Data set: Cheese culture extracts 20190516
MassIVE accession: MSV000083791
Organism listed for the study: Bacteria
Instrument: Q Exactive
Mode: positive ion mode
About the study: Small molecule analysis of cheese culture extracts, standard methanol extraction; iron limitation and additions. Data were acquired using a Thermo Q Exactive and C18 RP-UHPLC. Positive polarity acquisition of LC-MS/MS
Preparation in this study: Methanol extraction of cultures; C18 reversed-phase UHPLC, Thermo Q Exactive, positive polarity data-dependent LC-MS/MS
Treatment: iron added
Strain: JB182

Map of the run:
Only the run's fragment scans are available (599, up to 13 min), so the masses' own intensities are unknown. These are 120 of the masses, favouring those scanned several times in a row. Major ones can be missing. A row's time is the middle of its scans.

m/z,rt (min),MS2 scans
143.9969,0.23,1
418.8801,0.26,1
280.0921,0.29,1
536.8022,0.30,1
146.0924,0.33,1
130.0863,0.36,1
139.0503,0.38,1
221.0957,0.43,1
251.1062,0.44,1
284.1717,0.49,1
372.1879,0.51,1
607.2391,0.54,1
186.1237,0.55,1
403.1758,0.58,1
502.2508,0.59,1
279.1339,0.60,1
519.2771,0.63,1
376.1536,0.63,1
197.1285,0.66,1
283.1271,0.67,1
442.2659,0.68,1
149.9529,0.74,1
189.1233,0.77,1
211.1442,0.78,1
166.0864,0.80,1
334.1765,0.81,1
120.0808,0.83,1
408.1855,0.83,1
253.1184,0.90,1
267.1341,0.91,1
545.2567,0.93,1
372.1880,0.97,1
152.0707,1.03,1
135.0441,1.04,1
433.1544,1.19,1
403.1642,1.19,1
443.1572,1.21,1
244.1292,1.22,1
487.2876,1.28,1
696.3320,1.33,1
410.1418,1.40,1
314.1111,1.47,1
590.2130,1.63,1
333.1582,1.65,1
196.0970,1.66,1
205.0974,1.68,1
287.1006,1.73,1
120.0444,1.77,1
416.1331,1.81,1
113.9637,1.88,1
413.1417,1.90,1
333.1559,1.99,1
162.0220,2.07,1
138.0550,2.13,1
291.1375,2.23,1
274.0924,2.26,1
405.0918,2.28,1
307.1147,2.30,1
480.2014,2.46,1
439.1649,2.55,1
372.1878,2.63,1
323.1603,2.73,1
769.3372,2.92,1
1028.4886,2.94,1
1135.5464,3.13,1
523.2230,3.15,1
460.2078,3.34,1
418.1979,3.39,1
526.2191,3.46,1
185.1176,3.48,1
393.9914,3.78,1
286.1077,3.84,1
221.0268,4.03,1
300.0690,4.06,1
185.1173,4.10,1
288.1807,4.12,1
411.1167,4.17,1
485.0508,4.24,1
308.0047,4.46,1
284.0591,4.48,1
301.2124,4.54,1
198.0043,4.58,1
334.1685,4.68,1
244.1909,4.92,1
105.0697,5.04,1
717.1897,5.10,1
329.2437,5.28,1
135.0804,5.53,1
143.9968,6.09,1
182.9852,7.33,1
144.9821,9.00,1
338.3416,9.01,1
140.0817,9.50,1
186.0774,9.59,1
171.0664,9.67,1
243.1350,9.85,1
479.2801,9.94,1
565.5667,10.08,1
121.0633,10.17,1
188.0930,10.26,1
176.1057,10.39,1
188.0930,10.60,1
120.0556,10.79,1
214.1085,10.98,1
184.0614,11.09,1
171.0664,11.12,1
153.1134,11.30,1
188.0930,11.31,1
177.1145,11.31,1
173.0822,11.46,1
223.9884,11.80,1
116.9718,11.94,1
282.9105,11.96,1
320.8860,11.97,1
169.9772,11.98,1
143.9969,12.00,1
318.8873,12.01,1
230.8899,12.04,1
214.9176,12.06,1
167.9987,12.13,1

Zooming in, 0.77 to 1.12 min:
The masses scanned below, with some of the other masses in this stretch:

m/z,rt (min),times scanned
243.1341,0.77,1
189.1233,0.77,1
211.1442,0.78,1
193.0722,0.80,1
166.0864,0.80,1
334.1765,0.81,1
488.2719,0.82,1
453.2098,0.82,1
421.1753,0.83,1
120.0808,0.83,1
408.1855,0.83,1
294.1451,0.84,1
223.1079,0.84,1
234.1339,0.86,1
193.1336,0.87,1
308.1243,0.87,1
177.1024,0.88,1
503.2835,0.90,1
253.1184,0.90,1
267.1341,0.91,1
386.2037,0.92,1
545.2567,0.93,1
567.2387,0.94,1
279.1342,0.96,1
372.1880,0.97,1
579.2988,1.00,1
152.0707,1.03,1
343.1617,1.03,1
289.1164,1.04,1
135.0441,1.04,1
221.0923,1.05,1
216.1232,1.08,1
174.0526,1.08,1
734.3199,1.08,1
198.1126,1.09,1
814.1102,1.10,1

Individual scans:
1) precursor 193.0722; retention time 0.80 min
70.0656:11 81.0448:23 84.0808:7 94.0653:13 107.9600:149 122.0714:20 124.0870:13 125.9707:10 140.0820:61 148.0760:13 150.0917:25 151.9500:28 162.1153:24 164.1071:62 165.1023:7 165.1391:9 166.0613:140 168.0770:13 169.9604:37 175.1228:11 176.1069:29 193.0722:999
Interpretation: Mass differences fit HCN to 166.0613. Tentative composition C8H9N4O2+. The call may need more than this one scan.

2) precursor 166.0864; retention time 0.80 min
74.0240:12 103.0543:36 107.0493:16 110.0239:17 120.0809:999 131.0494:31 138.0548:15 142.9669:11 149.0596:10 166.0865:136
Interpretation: The ion is C9H12NO2+. Likely class: Carboxylic acids and derivatives. Possibly formed in the source.

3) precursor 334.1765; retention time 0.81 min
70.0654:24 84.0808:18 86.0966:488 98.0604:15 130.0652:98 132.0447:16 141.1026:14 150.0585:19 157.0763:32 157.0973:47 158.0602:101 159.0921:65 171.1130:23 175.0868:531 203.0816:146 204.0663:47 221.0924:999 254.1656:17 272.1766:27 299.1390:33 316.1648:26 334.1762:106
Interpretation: Assigned product ions: 221.0924 C11H13N2O3+, 203.0816 C11H11N2O2+, 175.0868 C10H11N2O+, 158.0602 C10H8NO+, 130.0652 C9H8N+, 86.0966 C5H12N+. C17H24N3O4+; most likely C17H23N3O4 as [M+H]+. No structure assigned. Likely class: Carboxylic acids and derivatives.
Chance of each structure for C17H23N3O4 [M+H]+:
11% CC(C)CC(N)C(=O)NC(CC1C(=O)Nc2ccccc21)C(=O)O (in silico)
89% none of these

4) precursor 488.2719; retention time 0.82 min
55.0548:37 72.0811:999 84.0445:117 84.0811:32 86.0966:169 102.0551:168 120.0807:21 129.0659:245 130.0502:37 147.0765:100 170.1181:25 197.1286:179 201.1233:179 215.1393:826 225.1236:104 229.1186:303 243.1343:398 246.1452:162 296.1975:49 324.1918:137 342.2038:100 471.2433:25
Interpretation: Tentative composition C21H38N5O8+. The call may need more than this one scan.

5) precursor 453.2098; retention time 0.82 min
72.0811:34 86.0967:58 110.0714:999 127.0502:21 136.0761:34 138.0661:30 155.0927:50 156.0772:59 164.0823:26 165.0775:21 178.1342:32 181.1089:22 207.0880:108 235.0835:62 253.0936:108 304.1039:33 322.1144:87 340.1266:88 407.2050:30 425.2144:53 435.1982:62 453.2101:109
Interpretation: Fragments: 253.0936 C10H13N4O4+, 207.0880 C9H11N4O2+, 110.0714 C5H8N3+. C19H29N6O7+; most likely C19H28N6O7 as [M+H]+. No structure assigned.

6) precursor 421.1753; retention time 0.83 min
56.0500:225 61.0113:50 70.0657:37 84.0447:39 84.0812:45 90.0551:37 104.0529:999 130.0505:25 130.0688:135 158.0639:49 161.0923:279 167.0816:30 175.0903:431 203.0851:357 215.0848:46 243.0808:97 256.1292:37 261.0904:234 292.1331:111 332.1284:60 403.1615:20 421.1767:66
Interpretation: Assigned ions: 261.0904 C10H17N2O4S+, 175.0903 C7H15N2OS+, 161.0923 C6H13N2O3+, 104.0529 C4H10NS+. C16H29N4O7S+; most likely C16H28N4O7S as [M+H]+. No structure assigned.
Chance of each structure for C16H28N4O7S [M+H]+:
21% CSCCC(NC(=O)CCC(N)C(=O)O)C(=O)NC(C)C(=O)NC(C)C(=O)O (in silico)
79% none of these

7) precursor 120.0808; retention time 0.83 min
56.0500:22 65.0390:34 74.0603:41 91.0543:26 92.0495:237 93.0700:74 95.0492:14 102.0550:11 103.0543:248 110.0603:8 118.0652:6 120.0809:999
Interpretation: Assigned ions: 103.0543 C8H7+, 92.0495 C6H6N+. The ion is C8H10N+. Possibly formed in the source.

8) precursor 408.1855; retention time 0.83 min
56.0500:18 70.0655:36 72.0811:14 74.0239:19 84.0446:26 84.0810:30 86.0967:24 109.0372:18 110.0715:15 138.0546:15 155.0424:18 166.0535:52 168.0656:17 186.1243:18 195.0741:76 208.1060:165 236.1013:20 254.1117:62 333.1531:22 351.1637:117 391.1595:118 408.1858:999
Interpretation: Peaks explained: 391.1595 C16H24N4NaO6+, 351.1637 C14H24N4NaO5+, 208.1060 C8H15N3NaO2+, 195.0741 C7H12N2NaO3+. C16H27N5NaO6+; most likely C16H27N5O6 as [M+Na]+. No structure assigned.
Chance of each structure for C16H27N5O6 [M+Na]+:
21% CC(C)C(NC(=O)C(N)CC(N)=O)C(=O)N1CCCC1C(=O)NCC(=O)O (in silico)
79% none of these

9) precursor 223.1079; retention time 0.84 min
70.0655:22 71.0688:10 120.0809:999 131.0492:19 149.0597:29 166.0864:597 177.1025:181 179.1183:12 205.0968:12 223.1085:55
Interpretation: Assigned product ions: 166.0864 C9H12NO2+, 120.0809 C8H10N+. [M+H]+, C11H14N2O3, NCC(=O)NC(Cc1ccccc1)C(=O)O, Glycyl-L-phenylalanine [level 2] No standard was run, so an isomer is possible.

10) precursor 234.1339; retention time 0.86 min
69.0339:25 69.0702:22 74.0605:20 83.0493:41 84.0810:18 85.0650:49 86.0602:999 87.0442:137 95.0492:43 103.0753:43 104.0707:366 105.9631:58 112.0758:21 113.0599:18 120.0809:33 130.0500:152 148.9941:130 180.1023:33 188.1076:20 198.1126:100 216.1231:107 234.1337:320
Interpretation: Peaks explained: 104.0707 C4H10NO2+, 86.0602 C4H8NO+. Neutral formula C10H19NO5 ([M+H]+); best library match Hopantenic acid, SMILES O=C(NCCCC(=O)O)C(O)C(C)(C)CO. No standard was run, so an isomer is possible.

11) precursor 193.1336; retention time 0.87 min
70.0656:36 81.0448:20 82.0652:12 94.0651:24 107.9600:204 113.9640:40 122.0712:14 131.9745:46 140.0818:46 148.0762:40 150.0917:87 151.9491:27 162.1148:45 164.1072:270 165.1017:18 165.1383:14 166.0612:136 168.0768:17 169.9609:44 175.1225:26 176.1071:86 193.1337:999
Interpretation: Assigned product ions: 176.1071 C11H14NO+, 164.1072 C10H14NO+, 150.0917 C9H12NO+. The ion is C11H17N2O+.

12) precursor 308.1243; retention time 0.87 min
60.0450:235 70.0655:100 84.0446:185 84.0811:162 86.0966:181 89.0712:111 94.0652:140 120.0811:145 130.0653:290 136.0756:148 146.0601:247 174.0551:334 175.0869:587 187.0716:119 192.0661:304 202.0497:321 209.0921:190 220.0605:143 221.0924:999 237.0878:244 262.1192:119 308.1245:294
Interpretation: Assigned ions: 221.0924 C11H13N2O3+, 202.0497 C11H8NO3+, 175.0869 C10H11N2O+, 174.0551 C10H8NO2+. C14H18N3O5+; most likely C14H17N3O5 as [M+H]+. No structure assigned.

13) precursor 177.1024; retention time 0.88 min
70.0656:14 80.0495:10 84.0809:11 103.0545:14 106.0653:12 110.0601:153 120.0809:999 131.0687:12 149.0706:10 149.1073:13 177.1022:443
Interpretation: Assigned ions: 120.0809 C8H10N+, 110.0601 C6H8NO+. The ion is C10H13N2O+. Possibly formed in the source.

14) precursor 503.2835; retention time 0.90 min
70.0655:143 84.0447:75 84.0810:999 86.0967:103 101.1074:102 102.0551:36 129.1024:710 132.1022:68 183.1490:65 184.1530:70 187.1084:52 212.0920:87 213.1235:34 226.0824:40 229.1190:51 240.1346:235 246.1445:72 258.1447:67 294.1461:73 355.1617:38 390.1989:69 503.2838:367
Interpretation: Fragment formulas: 240.1346 C11H18N3O3+, 129.1024 C6H13N2O+, 101.1074 C5H13N2+, 86.0967 C5H12N+, 84.0810 C5H10N+, 70.0655 C4H8N+. C21H39N6O8+; most likely C21H38N6O8 as [M+H]+. No structure assigned.
Chance of each structure for C21H38N6O8 [M+H]+:
11% CC(C)CC(NC(=O)C(CC(N)=O)NC(=O)C(CCC(=O)O)NC(=O)C(N)CCCCN)C(=O)O (in silico)
3% CCC(C)C(NC(=O)C(CC(N)=O)NC(=O)C(CCC(=O)O)NC(=O)C(N)CCCCN)C(=O)O (in silico)
86% none of these

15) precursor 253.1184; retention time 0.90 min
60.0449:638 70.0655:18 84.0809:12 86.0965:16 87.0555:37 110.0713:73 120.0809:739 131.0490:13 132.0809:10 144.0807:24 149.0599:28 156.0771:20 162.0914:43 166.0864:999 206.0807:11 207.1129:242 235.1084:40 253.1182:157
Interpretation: Neutral losses: C3H5NO2 (a serine residue) to 166.0864. Marker ions: 120.0809 phenylalanine immonium. Putatively Ser-phe (C12H16N2O4, [M+H]+): c1ccccc1CC(NC(=O)C(N)CO)C(=O)O Isomers are not excluded.

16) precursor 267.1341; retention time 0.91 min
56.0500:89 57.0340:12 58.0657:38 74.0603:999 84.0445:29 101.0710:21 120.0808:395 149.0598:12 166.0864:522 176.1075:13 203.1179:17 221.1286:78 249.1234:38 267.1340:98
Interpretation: Fragments: 166.0864 C9H12NO2+, 74.0603 C3H8NO+. C13H18N2O4, seen as [M+H]+. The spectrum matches H-Thr-Phe-OH, c1ccccc1CC(NC(=O)C(N)C(C)O)C(=O)O (MSI level 2). No standard was run, so an isomer is possible.

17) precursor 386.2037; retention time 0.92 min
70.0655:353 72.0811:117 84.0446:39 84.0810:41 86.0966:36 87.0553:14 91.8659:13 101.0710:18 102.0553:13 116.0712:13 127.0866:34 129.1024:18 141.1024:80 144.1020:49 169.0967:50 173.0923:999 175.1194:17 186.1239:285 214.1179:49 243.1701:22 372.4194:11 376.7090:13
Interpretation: Peaks explained: 186.1239 C8H16N3O2+, 173.0923 C7H13N2O3+, 169.0967 C8H13N2O2+, 141.1024 C7H13N2O+, 72.0811 C4H10N+, 70.0655 C4H8N+. C16H28N5O6+; most likely C16H27N5O6 as [M+H]+. No structure assigned.
Chance of each structure for C16H27N5O6 [M+H]+:
22% CC(C)C(NC(=O)C(N)CC(N)=O)C(=O)N1CCCC1C(=O)NCC(=O)O (in silico)
78% none of these

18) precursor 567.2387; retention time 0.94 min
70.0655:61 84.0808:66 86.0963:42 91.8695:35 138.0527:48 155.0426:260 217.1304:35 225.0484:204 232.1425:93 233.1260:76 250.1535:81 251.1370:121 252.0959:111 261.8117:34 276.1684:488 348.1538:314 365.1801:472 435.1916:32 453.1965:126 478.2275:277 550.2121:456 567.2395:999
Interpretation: Mass differences fit NH3 to 550.2121. Tentative composition C22H36N6NaO10+. This ion alone may not settle the call.

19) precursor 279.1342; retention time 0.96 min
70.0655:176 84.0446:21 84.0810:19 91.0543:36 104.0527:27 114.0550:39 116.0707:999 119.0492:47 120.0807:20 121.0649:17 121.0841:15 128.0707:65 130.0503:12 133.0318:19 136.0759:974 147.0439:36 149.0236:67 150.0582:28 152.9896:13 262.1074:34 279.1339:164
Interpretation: Fragments: 136.0759 C8H10NO+, 116.0707 C5H10NO2+. Neutral formula C14H18N2O4 ([M+H]+); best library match tyrosyl-proline, SMILES NC(Cc1ccc(O)cc1)C(=O)N1CCCC1C(=O)O.

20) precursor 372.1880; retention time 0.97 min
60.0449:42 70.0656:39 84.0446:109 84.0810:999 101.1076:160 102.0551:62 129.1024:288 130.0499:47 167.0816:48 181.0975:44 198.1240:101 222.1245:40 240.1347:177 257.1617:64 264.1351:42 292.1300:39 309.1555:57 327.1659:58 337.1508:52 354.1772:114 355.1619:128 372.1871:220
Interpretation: Fragments: 355.1619 C15H23N4O6+, 354.1772 C15H24N5O5+, 240.1347 C11H18N3O3+, 129.1024 C6H13N2O+, 101.1076 C5H13N2+, 84.0810 C5H10N+. The ion is C15H26N5O6+.

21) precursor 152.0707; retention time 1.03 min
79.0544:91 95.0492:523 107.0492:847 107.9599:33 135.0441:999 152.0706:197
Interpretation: Peaks explained: 135.0441 C8H7O2+, 107.0492 C7H7O+. The ion is C8H10NO2+.

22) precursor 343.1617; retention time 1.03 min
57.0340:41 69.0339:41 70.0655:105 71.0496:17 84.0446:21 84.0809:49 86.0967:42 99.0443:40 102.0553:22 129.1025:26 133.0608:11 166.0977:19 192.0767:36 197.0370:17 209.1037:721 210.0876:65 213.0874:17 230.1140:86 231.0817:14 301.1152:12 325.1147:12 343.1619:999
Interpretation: Small ions: 86.0967 C5H12N+, 84.0809 C5H10N+, 70.0655 C4H8N+, 69.0339 C4H5O+, 57.0340 C3H5O+. Tentative formulas, best first: C14H23N4O6+, score 0.19.

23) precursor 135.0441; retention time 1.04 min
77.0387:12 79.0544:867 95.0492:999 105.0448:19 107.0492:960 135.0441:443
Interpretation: Assigned product ions: 107.0492 C7H7O+, 79.0544 C6H7+. The ion is C8H7O2+.

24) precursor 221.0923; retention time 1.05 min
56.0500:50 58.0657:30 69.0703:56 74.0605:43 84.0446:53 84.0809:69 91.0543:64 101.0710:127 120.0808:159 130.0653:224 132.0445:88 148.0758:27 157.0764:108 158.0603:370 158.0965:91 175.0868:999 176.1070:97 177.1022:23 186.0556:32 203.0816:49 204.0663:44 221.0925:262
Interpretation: Mass differences fit CH2O2 to 175.0868, CH2O2 + H2O to 157.0764. Fragments: 175.0868 C10H11N2O+, 158.0603 C10H8NO+, 130.0653 C9H8N+. [M+H]+ of C11H12N2O3; best candidate, uncertain: Oxindolylalanine, NC(CC1C(=O)Nc2ccccc21)C(=O)O.
Chance of each structure for C11H12N2O3 [M+H]+:
61% Oxindolylalanine, NC(CC1C(=O)Nc2ccccc21)C(=O)O
4% O=C(O)C1CC2c3ccccc3NOC2N1
4% 2-(3-amino-2-oxo-3,4-dihydro-1H-quinolin-4-yl)acetic acid, NC1C(=O)Nc2ccccc2C1CC(=O)O
3% O=C(O)C1CC2(O)c3ccccc3NC2N1
28% none of these

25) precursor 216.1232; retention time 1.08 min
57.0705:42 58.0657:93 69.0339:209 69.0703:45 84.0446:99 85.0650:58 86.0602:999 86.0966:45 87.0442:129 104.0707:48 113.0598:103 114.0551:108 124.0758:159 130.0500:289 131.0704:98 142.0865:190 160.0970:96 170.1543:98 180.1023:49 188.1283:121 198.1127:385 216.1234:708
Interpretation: Fragment formulas: 198.1127 C10H16NO3+, 130.0500 C5H8NO3+, 86.0602 C4H8NO+, 69.0339 C4H5O+. Level 3: related to the [M+H-H2O]+ ion of pantothenic acid, CC(C)(CO)C(O)C(O)=NCCC(=O)O, with +CH2 (+14.0157 Da). Ion formula C10H18NO4+. Suggests one more CH2 (methylated form or homolog). Treat the relationship as a lead only.

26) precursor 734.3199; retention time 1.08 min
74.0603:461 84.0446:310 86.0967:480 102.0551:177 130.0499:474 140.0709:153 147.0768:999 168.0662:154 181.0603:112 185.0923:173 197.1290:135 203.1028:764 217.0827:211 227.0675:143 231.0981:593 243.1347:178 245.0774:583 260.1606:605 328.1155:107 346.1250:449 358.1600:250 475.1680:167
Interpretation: C29H48N7O15+; most likely C29H47N7O15 as [M+H]+. No structure assigned.

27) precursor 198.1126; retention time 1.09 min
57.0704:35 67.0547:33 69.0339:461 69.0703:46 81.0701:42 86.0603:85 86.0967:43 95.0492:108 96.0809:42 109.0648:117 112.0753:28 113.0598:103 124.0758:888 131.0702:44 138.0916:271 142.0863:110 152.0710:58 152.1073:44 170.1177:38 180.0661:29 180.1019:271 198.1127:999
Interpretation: Assigned ions: 124.0758 C7H10NO+, 69.0339 C4H5O+. The ion is C10H16NO3+.

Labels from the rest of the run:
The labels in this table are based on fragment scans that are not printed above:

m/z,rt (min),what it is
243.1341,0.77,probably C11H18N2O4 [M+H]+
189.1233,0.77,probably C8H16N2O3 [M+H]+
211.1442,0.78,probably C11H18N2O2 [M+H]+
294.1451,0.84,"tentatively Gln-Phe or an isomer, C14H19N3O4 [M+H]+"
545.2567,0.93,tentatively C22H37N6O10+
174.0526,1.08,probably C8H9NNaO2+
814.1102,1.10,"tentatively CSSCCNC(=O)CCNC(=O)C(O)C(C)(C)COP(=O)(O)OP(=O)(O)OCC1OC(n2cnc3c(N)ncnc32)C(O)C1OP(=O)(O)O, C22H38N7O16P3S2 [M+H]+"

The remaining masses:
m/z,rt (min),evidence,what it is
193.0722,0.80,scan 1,tentatively C8H9N4O2+
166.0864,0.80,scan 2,C9H12NO2+
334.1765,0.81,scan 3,probably C17H23N3O4 [M+H]+
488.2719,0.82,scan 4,tentatively C21H38N5O8+
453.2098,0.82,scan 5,probably C19H28N6O7 [M+H]+
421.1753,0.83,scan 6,probably C16H28N4O7S [M+H]+
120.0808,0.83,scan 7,C8H10N+
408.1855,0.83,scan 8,probably C16H27N5O6 [M+Na]+
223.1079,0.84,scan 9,"putatively Glycyl-L-phenylalanine, C11H14N2O3 [M+H]+"
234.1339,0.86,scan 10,"putatively Hopantenic acid, C10H19NO5 [M+H]+"
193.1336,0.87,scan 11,C11H17N2O+
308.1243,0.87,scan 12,probably C14H17N3O5 [M+H]+
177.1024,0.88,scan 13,C10H13N2O+
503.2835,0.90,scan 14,probably C21H38N6O8 [M+H]+
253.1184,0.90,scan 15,"putatively Ser-phe, C12H16N2O4 [M+H]+"
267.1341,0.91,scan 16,"putatively H-Thr-Phe-OH, C13H18N2O4 [M+H]+"
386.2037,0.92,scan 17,probably C16H27N5O6 [M+H]+
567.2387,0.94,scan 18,tentatively C22H36N6NaO10+
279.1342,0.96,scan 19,"putatively tyrosyl-proline, C14H18N2O4 [M+H]+"
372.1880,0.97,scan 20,C15H26N5O6+
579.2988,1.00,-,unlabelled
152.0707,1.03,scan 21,C8H10NO2+
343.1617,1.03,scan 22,unlabelled
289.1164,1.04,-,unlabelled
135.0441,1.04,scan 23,C8H7O2+
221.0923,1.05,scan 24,"tentatively Oxindolylalanine, C11H12N2O3 [M+H]+"
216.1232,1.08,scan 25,C10H18NO4+
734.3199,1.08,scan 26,probably C29H47N7O15 [M+H]+
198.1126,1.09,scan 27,C10H16NO3+